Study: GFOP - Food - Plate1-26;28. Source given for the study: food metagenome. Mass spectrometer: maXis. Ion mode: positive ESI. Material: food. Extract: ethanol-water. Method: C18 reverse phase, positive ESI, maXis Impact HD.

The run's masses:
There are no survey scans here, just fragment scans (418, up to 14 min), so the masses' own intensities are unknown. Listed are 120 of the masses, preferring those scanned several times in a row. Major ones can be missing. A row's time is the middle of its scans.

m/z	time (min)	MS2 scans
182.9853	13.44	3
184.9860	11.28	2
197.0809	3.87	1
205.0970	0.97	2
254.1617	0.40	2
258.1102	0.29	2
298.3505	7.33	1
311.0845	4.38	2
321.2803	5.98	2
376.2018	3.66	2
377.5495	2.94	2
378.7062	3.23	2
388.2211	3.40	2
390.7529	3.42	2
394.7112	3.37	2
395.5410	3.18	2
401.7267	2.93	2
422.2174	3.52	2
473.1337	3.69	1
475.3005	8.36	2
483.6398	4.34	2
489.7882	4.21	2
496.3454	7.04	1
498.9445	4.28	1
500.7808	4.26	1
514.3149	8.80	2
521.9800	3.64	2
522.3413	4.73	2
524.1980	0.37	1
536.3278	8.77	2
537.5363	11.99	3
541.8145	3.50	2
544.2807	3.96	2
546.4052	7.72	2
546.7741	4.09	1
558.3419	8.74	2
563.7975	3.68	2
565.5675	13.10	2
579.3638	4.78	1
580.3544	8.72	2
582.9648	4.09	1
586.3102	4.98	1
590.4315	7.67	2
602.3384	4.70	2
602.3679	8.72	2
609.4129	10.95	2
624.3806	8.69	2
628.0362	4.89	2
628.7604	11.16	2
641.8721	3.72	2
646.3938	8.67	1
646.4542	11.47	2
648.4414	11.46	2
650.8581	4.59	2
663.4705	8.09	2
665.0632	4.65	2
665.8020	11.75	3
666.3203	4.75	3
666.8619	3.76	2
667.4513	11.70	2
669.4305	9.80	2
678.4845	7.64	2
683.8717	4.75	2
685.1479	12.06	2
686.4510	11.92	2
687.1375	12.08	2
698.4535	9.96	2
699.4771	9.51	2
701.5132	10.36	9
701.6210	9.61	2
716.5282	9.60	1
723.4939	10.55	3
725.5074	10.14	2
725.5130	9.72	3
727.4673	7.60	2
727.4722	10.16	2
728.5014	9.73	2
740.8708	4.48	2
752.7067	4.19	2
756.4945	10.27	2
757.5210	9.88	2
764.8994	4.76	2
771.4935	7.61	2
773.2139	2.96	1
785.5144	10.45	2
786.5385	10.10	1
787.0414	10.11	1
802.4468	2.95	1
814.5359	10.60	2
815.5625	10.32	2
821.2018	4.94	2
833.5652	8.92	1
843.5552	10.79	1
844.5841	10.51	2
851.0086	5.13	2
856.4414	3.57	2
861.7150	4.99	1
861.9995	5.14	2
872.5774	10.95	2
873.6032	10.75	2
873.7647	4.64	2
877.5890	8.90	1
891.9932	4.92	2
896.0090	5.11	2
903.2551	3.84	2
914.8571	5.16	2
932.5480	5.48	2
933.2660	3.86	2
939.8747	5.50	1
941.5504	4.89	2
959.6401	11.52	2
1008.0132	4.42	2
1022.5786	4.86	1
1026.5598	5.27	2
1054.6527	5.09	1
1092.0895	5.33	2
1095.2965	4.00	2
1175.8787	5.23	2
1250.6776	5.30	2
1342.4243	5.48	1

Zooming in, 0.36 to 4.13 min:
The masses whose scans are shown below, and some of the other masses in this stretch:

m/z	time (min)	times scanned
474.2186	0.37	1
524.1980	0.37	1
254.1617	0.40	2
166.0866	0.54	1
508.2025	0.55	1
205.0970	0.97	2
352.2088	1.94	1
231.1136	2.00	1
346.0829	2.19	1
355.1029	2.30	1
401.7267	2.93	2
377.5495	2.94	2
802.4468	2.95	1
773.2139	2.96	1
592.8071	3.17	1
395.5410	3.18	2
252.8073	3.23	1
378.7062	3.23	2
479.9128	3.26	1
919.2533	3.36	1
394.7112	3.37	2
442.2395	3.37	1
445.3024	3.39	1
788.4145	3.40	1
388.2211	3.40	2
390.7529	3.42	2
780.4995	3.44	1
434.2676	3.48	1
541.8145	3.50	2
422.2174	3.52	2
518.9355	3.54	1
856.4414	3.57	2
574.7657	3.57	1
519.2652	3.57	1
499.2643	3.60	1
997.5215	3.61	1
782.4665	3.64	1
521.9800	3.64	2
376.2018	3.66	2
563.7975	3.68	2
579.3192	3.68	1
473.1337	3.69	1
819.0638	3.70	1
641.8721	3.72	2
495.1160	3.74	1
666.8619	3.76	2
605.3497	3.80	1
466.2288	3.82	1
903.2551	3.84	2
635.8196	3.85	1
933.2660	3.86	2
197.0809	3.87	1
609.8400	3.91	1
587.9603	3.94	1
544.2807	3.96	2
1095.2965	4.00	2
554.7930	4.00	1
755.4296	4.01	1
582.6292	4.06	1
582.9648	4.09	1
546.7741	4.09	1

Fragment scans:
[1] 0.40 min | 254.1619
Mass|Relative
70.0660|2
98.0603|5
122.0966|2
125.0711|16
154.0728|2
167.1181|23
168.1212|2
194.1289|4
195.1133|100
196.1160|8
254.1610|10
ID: Tentatively Verpacamide A, NC(N)=NCCCC1NC(=O)C2CCCN2C1=O or a related isomer (C11H19N5O2, [M+H]+). Estimated probability 0.68. Class: Carboxylic acids and derivatives.
Fragment ions: 254.1610 C11H20N5O2+ (precursor); 195.1133 C10H15N2O2+; 167.1181 C9H15N2O+; 125.0711 C6H9N2O+; 98.0603 C5H8NO+

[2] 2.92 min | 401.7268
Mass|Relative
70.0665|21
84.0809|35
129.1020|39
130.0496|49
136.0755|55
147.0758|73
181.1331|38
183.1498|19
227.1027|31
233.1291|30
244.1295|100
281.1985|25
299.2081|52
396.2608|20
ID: Small ions: 147.0758 C5H11N2O3+, 130.0496 C5H8NO3+, 84.0809 C5H10N+. Commonly read as 84.0809 (lysine or pipecolate immonium), though other structures fit. No formula scored well. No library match.

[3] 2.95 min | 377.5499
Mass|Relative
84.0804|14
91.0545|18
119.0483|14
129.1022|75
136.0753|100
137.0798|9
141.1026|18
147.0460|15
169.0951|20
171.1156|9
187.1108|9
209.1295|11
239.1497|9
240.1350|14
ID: Small ions: 141.1026 C7H13N2O+, 91.0545 C7H7+, 84.0804 C5H10N+. Commonly read as 91.0545 (benzyl or tropylium), though other structures fit. No formula scored well. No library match.

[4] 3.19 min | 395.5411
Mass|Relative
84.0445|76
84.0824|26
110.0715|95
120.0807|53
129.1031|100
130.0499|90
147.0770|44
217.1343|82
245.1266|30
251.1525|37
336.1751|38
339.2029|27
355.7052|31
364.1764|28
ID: Small ions: 130.0499 C5H8NO3+, 129.1031 C6H13N2O+, 120.0807 C8H10N+, 84.0445 C4H6NO+. Commonly read as 120.0807 (phenylalanine immonium), 84.0445 (glutamate or glutamine fragment), though other structures fit. No formula scored well. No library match.

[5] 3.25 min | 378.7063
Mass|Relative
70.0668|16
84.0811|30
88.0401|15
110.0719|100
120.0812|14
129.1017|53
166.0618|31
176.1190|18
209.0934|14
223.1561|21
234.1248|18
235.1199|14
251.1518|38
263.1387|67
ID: Small ions: 120.0812 C8H10N+, 88.0401 C3H6NO2+, 84.0811 C5H10N+. Commonly read as 84.0811 (lysine or pipecolate immonium), though other structures fit. No formula scored well. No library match.

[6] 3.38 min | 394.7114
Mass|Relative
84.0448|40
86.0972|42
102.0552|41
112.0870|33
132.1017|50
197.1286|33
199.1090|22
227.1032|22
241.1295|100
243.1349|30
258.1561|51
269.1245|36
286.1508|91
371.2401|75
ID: Small ions: 102.0552 C4H8NO2+, 86.0972 C5H12N+, 84.0448 C4H6NO+. Commonly read as 86.0972 (leucine or isoleucine immonium), 84.0448 (glutamate or glutamine fragment), though other structures fit. No formula scored well. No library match.

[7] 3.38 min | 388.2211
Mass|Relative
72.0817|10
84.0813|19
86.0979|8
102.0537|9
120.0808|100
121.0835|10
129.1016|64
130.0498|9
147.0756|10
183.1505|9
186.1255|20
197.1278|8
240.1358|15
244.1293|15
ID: Small ions: 147.0756 C5H11N2O3+, 130.0498 C5H8NO3+, 120.0808 C8H10N+, 84.0813 C5H10N+, 72.0817 C4H10N+. Commonly read as 120.0808 (phenylalanine immonium), 84.0813 (lysine or pipecolate immonium), though other structures fit. No formula scored well. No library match.

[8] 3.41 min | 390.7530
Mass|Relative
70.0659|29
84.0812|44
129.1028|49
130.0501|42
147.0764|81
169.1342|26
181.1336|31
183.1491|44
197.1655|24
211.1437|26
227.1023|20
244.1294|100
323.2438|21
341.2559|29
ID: Small ions: 169.1342 C9H17N2O+, 130.0501 C5H8NO3+, 129.1028 C6H13N2O+, 84.0812 C5H10N+, 70.0659 C4H8N+. Commonly read as 84.0812 (lysine or pipecolate immonium), 70.0659 (proline immonium), though other structures fit. No formula scored well. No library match.

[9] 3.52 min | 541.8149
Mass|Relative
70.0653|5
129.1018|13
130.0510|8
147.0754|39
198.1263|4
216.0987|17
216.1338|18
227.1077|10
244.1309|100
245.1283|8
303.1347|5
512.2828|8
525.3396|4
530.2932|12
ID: Small ions: 147.0754 C5H11N2O3+, 70.0653 C4H8N+. No formula scored well. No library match.

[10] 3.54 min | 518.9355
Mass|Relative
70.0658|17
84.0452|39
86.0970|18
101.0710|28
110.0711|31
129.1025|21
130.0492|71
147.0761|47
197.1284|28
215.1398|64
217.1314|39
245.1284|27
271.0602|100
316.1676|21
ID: Small ions: 147.0761 C5H11N2O3+, 130.0492 C5H8NO3+, 129.1025 C6H13N2O+, 101.0710 C4H9N2O+, 86.0970 C5H12N+, 84.0452 C4H6NO+, 70.0658 C4H8N+. Commonly read as 86.0970 (leucine or isoleucine immonium), 84.0452 (glutamate or glutamine fragment), 70.0658 (proline immonium), though other structures fit. No formula scored well. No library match.

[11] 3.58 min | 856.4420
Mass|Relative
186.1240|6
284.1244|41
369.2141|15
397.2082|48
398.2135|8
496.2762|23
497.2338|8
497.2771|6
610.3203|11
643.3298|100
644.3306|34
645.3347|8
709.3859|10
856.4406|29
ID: C37H62N9O14+; most likely C37H61N9O14 as [M+H]+. No structure assigned. Estimated probability 0.85. Class: Carboxylic acids and derivatives.
Fragment ions: 856.4406 C37H62N9O14+ (precursor); 186.1240 C8H16N3O2+
Candidates for C37H61N9O14 [M+H]+, with the chance of each: CCC(C)C(NC(=O)C(CCC(=O)O)NC(=O)CNC(=O)C1CCCN1C(=O)C(NC(=O)C(N)CC(N)=O)C(C)C)C(=O)NC(C(=O)NC(CCC(=O)O)C(=O)O)C(C)C (in silico): 7%; CC(C)CC(NC(=O)C(CCC(=O)O)NC(=O)CNC(=O)C1CCCN1C(=O)C(NC(=O)C(N)CC(N)=O)C(C)C)C(=O)NC(C(=O)NC(CCC(=O)O)C(=O)O)C(C)C (in silico): 4%; something else: 89%

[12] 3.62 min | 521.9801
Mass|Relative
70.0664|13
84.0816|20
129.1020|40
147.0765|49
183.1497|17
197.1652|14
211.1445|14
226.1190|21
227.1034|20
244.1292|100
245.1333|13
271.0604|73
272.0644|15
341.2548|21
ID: Small ions: 84.0816 C5H10N+. Commonly read as 84.0816 (lysine or pipecolate immonium), though other structures fit. No formula scored well. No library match.

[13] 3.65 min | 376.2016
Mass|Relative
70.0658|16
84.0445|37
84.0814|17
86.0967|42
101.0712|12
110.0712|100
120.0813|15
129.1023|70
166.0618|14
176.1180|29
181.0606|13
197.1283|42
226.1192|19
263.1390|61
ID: Small ions: 120.0813 C8H10N+, 101.0712 C4H9N2O+, 86.0967 C5H12N+, 84.0814 C5H10N+, 84.0445 C4H6NO+, 70.0658 C4H8N+. Commonly read as 120.0813 (phenylalanine immonium), 86.0967 (leucine or isoleucine immonium), 84.0814 (lysine or pipecolate immonium), though other structures fit. No formula scored well. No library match.

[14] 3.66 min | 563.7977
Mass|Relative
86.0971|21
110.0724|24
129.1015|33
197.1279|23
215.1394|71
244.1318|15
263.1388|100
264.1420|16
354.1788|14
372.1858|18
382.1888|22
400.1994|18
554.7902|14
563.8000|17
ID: Small ions: 86.0971 C5H12N+. Commonly read as 86.0971 (leucine or isoleucine immonium), though other structures fit. No formula scored well. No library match.

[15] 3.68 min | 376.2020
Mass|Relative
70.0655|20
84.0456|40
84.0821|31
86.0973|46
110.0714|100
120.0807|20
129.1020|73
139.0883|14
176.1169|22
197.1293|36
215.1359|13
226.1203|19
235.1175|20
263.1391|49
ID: Small ions: 120.0807 C8H10N+, 86.0973 C5H12N+, 70.0655 C4H8N+. Commonly read as 120.0807 (phenylalanine immonium), 86.0973 (leucine or isoleucine immonium), 70.0655 (proline immonium), though other structures fit. No formula scored well. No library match.

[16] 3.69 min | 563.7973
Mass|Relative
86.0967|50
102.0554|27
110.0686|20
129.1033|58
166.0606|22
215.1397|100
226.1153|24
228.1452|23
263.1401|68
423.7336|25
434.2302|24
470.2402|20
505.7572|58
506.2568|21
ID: Small ions: 102.0554 C4H8NO2+, 86.0967 C5H12N+. Commonly read as 86.0967 (leucine or isoleucine immonium), though other structures fit. No formula scored well. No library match.

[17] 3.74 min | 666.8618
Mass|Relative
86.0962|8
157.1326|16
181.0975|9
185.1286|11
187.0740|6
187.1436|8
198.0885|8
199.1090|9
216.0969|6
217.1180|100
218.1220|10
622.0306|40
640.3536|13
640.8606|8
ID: Small ions: 86.0962 C5H12N+. No formula scored well. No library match.

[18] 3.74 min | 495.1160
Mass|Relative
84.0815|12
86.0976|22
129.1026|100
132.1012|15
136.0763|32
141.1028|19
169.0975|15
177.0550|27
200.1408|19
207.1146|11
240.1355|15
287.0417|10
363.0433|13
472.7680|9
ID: Small ions: 141.1028 C7H13N2O+, 136.0763 C8H10NO+, 129.1026 C6H13N2O+, 84.0815 C5H10N+. Commonly read as 136.0763 (tyrosine immonium), though other structures fit. No formula scored well. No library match.

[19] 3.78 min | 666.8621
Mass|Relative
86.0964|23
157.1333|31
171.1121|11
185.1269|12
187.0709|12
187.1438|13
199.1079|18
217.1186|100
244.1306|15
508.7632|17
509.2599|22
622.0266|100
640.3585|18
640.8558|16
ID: Small ions: 86.0964 C5H12N+. Commonly read as 86.0964 (leucine or isoleucine immonium), though other structures fit. No formula scored well. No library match.

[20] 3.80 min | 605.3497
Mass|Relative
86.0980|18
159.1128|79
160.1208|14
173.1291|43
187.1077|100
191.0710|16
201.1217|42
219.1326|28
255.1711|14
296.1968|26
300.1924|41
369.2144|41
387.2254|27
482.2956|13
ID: Tentatively CC(C)CC(NC(=O)C(CO)NC(=O)C(CC(C)C)NC(=O)C(NC(=O)C(N)CO)C(C)C)C(=O)NC(CO)C(=O)O or a related isomer (C26H48N6O10, [M+H]+). Estimated probability 0.51.
Fragment ions: 387.2254 C17H31N4O6+; 300.1924 C14H26N3O4+; 296.1968 C15H26N3O3+; 255.1711 C13H23N2O3+; 191.0710 C11H11O3+; 187.1077 C8H15N2O3+; 173.1291 C8H17N2O2+; 159.1128 C7H15N2O2+
Candidates for C26H48N6O10 [M+H]+, with the chance of each: CC(C)CC(NC(=O)C(CO)NC(=O)C(CC(C)C)NC(=O)C(NC(=O)C(N)CO)C(C)C)C(=O)NC(CO)C(=O)O: 18%; something else: 82%

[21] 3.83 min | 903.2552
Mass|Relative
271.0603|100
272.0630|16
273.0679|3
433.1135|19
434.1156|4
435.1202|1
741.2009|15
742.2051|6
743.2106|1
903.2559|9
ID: C42H47O22+; most likely C42H47O22 as [M]+. No structure assigned. Estimated probability 0.92. Class: Flavonoids.
Fragment ions: 903.2559 C42H47O22+ (precursor); 741.2009 C36H37O17+; 433.1135 C21H21O10+; 271.0603 C15H11O5+
Candidates, with the chance of each: O=C(C=Cc1ccc(O)cc1)OCC1OC(Oc2cc3c(OC4OC(CO)C(O)C(O)C4O)cc(=O)cc-3oc2-c2ccc(O)cc2)C(OC2OC(CO)C(O)C(O)C2O)C(O)C1O as [M+H]+: 5%; O=C(C=Cc1ccc(O)cc1)OCC1OC(OC2C(Oc3cc4c(OC5OC(CO)C(O)C(O)C5O)cc(O)cc4[o+]c3-c3ccc(O)cc3)OC(CO)C(O)C2O)C(O)C(O)C1O as [M]+: 5%; something else: 90%

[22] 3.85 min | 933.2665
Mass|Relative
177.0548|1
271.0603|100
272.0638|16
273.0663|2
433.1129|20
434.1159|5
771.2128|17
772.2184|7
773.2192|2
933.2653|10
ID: C43H49O23+; most likely C43H49O23 as [M]+. No structure assigned. Estimated probability 0.84. Class: Flavonoids.
Fragment ions: 933.2653 C43H49O23+ (precursor); 771.2128 C37H39O18+; 433.1129 C21H21O10+; 271.0603 C15H11O5+
Candidates, with the chance of each: COc1cc(C=CC(O)=[O+]CC2OC(OC3=Cc4c(cc(O)cc4OC4OC(CO)C(O)C(O)C4O)OC3=C3C=CC(=O)C=C3)C(OC3OC(CO)C(O)C(O)C3O)C(O)C2O)ccc1O as [M]+: 7%; COc1cc(C=CC(=O)OCC2OC(OC3C(Oc4cc5c(OC6OC(CO)C(O)C(O)C6O)cc(=O)cc-5oc4-c4ccc(O)cc4)OC(CO)C(O)C3O)C(O)C(O)C2O)ccc1O as [M+H]+: 4%; something else: 89%

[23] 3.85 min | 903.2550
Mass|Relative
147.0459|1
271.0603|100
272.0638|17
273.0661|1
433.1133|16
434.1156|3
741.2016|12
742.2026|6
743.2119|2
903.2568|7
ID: C42H47O22+; most likely C42H47O22 as [M]+. No structure assigned. Estimated probability 0.92. Class: Flavonoids.
Fragment ions: 903.2568 C42H47O22+ (precursor); 741.2016 C36H37O17+; 433.1133 C21H21O10+; 271.0603 C15H11O5+
Candidates, with the chance of each: O=C(C=Cc1ccc(O)cc1)OCC1OC(Oc2cc3c(OC4OC(CO)C(O)C(O)C4O)cc(=O)cc-3oc2-c2ccc(O)cc2)C(OC2OC(CO)C(O)C(O)C2O)C(O)C1O as [M+H]+: 5%; O=C(C=Cc1ccc(O)cc1)OCC1OC(OC2C(Oc3cc4c(OC5OC(CO)C(O)C(O)C5O)cc(O)cc4[o+]c3-c3ccc(O)cc3)OC(CO)C(O)C2O)C(O)C(O)C1O as [M]+: 5%; something else: 90%

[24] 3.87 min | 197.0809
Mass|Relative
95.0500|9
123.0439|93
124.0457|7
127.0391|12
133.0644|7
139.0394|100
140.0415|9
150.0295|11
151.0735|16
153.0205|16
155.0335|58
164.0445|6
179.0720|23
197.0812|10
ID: [M+H]+ of C10H12O4; best candidate, uncertain: 1-(2,4,6-trihydroxyphenyl)butan-1-one, CCCC(=O)c1c(O)cc(O)cc1O. Estimated probability 0.53. Class: Organooxygen compounds.
Fragment ions: 197.0812 C10H13O4+ (precursor); 155.0335 C7H7O4+; 139.0394 C7H7O3+; 133.0644 C9H9O+; 127.0391 C6H7O3+; 123.0439 C7H7O2+; 95.0500 C6H7O+
Candidates for C10H12O4 [M+H]+, with the chance of each: 1-(2,4,6-trihydroxyphenyl)butan-1-one, CCCC(=O)c1c(O)cc(O)cc1O: 53%; 2',4',5'-Trihydroxybutyrophenone, CCCC(=O)c1cc(O)c(O)cc1O: 17%; 1-(2,3,5-trihydroxyphenyl)butan-1-one, CCCC(=O)c1cc(O)cc(O)c1O: 3%; 1-(2,3,4-trihydroxyphenyl)butan-1-one, CCCC(=O)c1ccc(O)c(O)c1O: 3%; something else: 24%

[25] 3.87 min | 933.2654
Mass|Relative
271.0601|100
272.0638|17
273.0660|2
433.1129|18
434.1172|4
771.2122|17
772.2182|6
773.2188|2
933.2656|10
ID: C43H49O23+; most likely C43H49O23 as [M]+. No structure assigned. Estimated probability 0.84. Class: Flavonoids.
Fragment ions: 933.2656 C43H49O23+ (precursor); 771.2122 C37H39O18+; 433.1129 C21H21O10+; 271.0601 C15H11O5+
Candidates, with the chance of each: COc1cc(C=CC(O)=[O+]CC2OC(OC3=Cc4c(cc(O)cc4OC4OC(CO)C(O)C(O)C4O)OC3=C3C=CC(=O)C=C3)C(OC3OC(CO)C(O)C(O)C3O)C(O)C2O)ccc1O as [M]+: 7%; COc1cc(C=CC(=O)OCC2OC(OC3C(Oc4cc5c(OC6OC(CO)C(O)C(O)C6O)cc(=O)cc-5oc4-c4ccc(O)cc4)OC(CO)C(O)C3O)C(O)C(O)C2O)ccc1O as [M+H]+: 4%; something else: 89%

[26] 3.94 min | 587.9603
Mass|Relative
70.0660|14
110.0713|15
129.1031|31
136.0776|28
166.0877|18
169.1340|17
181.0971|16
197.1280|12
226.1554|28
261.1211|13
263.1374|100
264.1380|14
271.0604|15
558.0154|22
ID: Small ions: 169.1340 C9H17N2O+, 129.1031 C6H13N2O+, 70.0660 C4H8N+. No formula scored well. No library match.

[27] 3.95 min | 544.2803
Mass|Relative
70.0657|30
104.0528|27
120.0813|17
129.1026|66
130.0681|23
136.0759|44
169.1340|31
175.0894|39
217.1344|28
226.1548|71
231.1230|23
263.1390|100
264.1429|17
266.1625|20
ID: Small ions: 169.1340 C9H17N2O+, 129.1026 C6H13N2O+, 120.0813 C8H10N+, 70.0657 C4H8N+. Commonly read as 120.0813 (phenylalanine immonium), 70.0657 (proline immonium), though other structures fit. No formula scored well. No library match.

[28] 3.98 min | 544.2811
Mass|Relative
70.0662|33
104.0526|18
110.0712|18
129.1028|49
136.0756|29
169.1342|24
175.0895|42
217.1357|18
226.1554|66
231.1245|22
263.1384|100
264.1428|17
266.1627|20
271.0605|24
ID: Small ions: 169.1342 C9H17N2O+, 129.1028 C6H13N2O+. No formula scored well. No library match.

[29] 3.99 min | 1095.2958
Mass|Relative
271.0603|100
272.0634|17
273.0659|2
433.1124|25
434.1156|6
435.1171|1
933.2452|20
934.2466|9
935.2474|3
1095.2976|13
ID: C52H55O26+; most likely C52H55O26 as [M]+. No structure assigned. Estimated probability 0.92. Class: Flavonoids.
Fragment ions: 1095.2976 C52H55O26+ (precursor); 933.2452 C46H45O21+; 433.1124 C21H21O10+; 271.0603 C15H11O5+
Candidates for C52H54O26 [M+H]+, with the chance of each: COc1cc(C=CC(=O)OCC2OC(OC3C(Oc4cc5c(OC6OC(CO)C(O)C(O)C6O)cc(=O)cc-5oc4-c4ccc(O)cc4)OC(COC(=O)C=Cc4ccc(O)c(O)c4)C(O)C3O)C(O)C(O)C2O)ccc1O: 6%; COc1cc(C=CC(=O)OCC2OC(Oc3cc4c(OC5OC(CO)C(O)C(O)C5O)cc(=O)cc-4oc3-c3ccc(O)cc3)C(OC3OC(COC(=O)C=Cc4ccc(O)c(O)c4)C(O)C(O)C3O)C(O)C2O)ccc1O: 5%; something else: 89%

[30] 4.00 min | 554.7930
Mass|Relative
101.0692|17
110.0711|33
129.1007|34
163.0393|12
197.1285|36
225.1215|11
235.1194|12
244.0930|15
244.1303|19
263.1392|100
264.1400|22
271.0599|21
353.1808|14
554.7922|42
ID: No formula scored well. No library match.

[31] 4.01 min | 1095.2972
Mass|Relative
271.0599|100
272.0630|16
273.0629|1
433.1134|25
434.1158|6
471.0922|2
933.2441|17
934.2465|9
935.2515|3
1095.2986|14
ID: C52H55O26+; most likely C52H55O26 as [M]+. No structure assigned. Estimated probability 0.92. Class: Flavonoids.
Fragment ions: 1095.2986 C52H55O26+ (precursor); 933.2441 C46H45O21+; 433.1134 C21H21O10+; 271.0599 C15H11O5+
Candidates for C52H54O26 [M+H]+, with the chance of each: COc1cc(C=CC(=O)OCC2OC(OC3C(Oc4cc5c(OC6OC(CO)C(O)C(O)C6O)cc(=O)cc-5oc4-c4ccc(O)cc4)OC(COC(=O)C=Cc4ccc(O)c(O)c4)C(O)C3O)C(O)C(O)C2O)ccc1O: 6%; COc1cc(C=CC(=O)OCC2OC(Oc3cc4c(OC5OC(CO)C(O)C(O)C5O)cc(=O)cc-4oc3-c3ccc(O)cc3)C(OC3OC(COC(=O)C=Cc4ccc(O)c(O)c4)C(O)C(O)C3O)C(O)C2O)ccc1O: 5%; something else: 89%

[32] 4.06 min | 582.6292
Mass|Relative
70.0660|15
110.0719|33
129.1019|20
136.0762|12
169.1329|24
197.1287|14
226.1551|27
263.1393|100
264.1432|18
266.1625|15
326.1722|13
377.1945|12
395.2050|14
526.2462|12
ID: Small ions: 136.0762 C8H10NO+, 70.0660 C4H8N+. No formula scored well. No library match.

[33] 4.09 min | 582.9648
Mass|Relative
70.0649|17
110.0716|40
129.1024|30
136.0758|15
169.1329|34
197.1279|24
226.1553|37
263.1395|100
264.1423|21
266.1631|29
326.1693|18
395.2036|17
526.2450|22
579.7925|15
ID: Small ions: 70.0649 C4H8N+. Commonly read as 70.0649 (proline immonium), though other structures fit. No formula scored well. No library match.

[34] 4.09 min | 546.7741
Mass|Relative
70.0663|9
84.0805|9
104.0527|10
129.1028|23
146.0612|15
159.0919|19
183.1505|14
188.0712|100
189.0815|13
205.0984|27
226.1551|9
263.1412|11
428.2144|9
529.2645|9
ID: Small ions: 129.1028 C6H13N2O+, 84.0805 C5H10N+. No formula scored well. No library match.

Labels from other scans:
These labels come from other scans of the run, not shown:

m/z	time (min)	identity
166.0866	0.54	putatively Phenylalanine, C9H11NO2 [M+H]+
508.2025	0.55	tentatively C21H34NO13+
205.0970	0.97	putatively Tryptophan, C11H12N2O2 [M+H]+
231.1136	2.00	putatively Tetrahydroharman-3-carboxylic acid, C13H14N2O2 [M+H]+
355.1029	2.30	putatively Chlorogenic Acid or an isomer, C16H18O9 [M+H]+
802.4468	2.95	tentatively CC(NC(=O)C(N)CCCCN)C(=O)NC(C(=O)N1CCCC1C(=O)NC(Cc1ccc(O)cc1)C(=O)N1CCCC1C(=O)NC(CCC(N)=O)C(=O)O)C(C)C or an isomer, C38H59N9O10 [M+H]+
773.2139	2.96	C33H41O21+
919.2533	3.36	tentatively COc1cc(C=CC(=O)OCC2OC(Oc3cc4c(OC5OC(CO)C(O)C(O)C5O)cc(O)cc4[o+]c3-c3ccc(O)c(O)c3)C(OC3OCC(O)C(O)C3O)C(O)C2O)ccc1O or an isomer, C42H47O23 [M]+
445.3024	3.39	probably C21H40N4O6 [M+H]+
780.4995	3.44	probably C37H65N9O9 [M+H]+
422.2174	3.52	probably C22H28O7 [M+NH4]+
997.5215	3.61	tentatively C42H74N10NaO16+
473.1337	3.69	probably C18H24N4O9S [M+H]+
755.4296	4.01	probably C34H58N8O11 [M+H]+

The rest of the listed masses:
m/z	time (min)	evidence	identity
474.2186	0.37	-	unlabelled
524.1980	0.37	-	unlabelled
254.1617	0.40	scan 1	tentatively Verpacamide A or an isomer, C11H19N5O2 [M+H]+
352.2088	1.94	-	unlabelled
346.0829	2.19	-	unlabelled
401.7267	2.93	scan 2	unlabelled
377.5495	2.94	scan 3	unlabelled
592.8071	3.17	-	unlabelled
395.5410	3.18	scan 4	unlabelled
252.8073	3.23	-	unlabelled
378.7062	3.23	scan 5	unlabelled
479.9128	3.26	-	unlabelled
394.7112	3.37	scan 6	unlabelled
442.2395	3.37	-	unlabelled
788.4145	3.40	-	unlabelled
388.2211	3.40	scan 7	unlabelled
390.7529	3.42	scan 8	unlabelled
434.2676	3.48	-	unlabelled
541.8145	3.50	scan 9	unlabelled
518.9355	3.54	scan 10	unlabelled
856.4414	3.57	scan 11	probably C37H61N9O14 [M+H]+
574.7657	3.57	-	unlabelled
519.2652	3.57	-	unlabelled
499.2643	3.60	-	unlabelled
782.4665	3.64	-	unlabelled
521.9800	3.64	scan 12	unlabelled
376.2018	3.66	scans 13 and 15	unlabelled
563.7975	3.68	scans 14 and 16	unlabelled
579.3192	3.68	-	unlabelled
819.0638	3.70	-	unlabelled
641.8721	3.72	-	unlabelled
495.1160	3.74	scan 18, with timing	probably [M+Na]+ of the molecule that gives 473.1337 (C18H24N4O9S)
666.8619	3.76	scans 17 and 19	unlabelled
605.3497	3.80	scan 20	tentatively CC(C)CC(NC(=O)C(CO)NC(=O)C(CC(C)C)NC(=O)C(NC(=O)C(N)CO)C(C)C)C(=O)NC(CO)C(=O)O or an isomer, C26H48N6O10 [M+H]+
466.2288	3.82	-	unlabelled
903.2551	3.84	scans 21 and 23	probably C42H47O22 [M]+
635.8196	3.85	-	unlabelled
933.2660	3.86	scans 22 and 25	probably C43H49O23 [M]+
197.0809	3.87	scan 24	tentatively 1-(2,4,6-trihydroxyphenyl)butan-1-one, C10H12O4 [M+H]+
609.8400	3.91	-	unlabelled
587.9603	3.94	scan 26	unlabelled
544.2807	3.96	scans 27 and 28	unlabelled
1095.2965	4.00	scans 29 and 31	probably C52H55O26 [M]+
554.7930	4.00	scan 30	unlabelled
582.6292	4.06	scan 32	unlabelled
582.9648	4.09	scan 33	unlabelled
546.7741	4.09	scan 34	unlabelled

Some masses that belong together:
- At 3.69 min, 2 masses probably come from one molecule, C18H24N4O9S: 473.1337 [M+H]+ and 495.1160 [M+Na]+.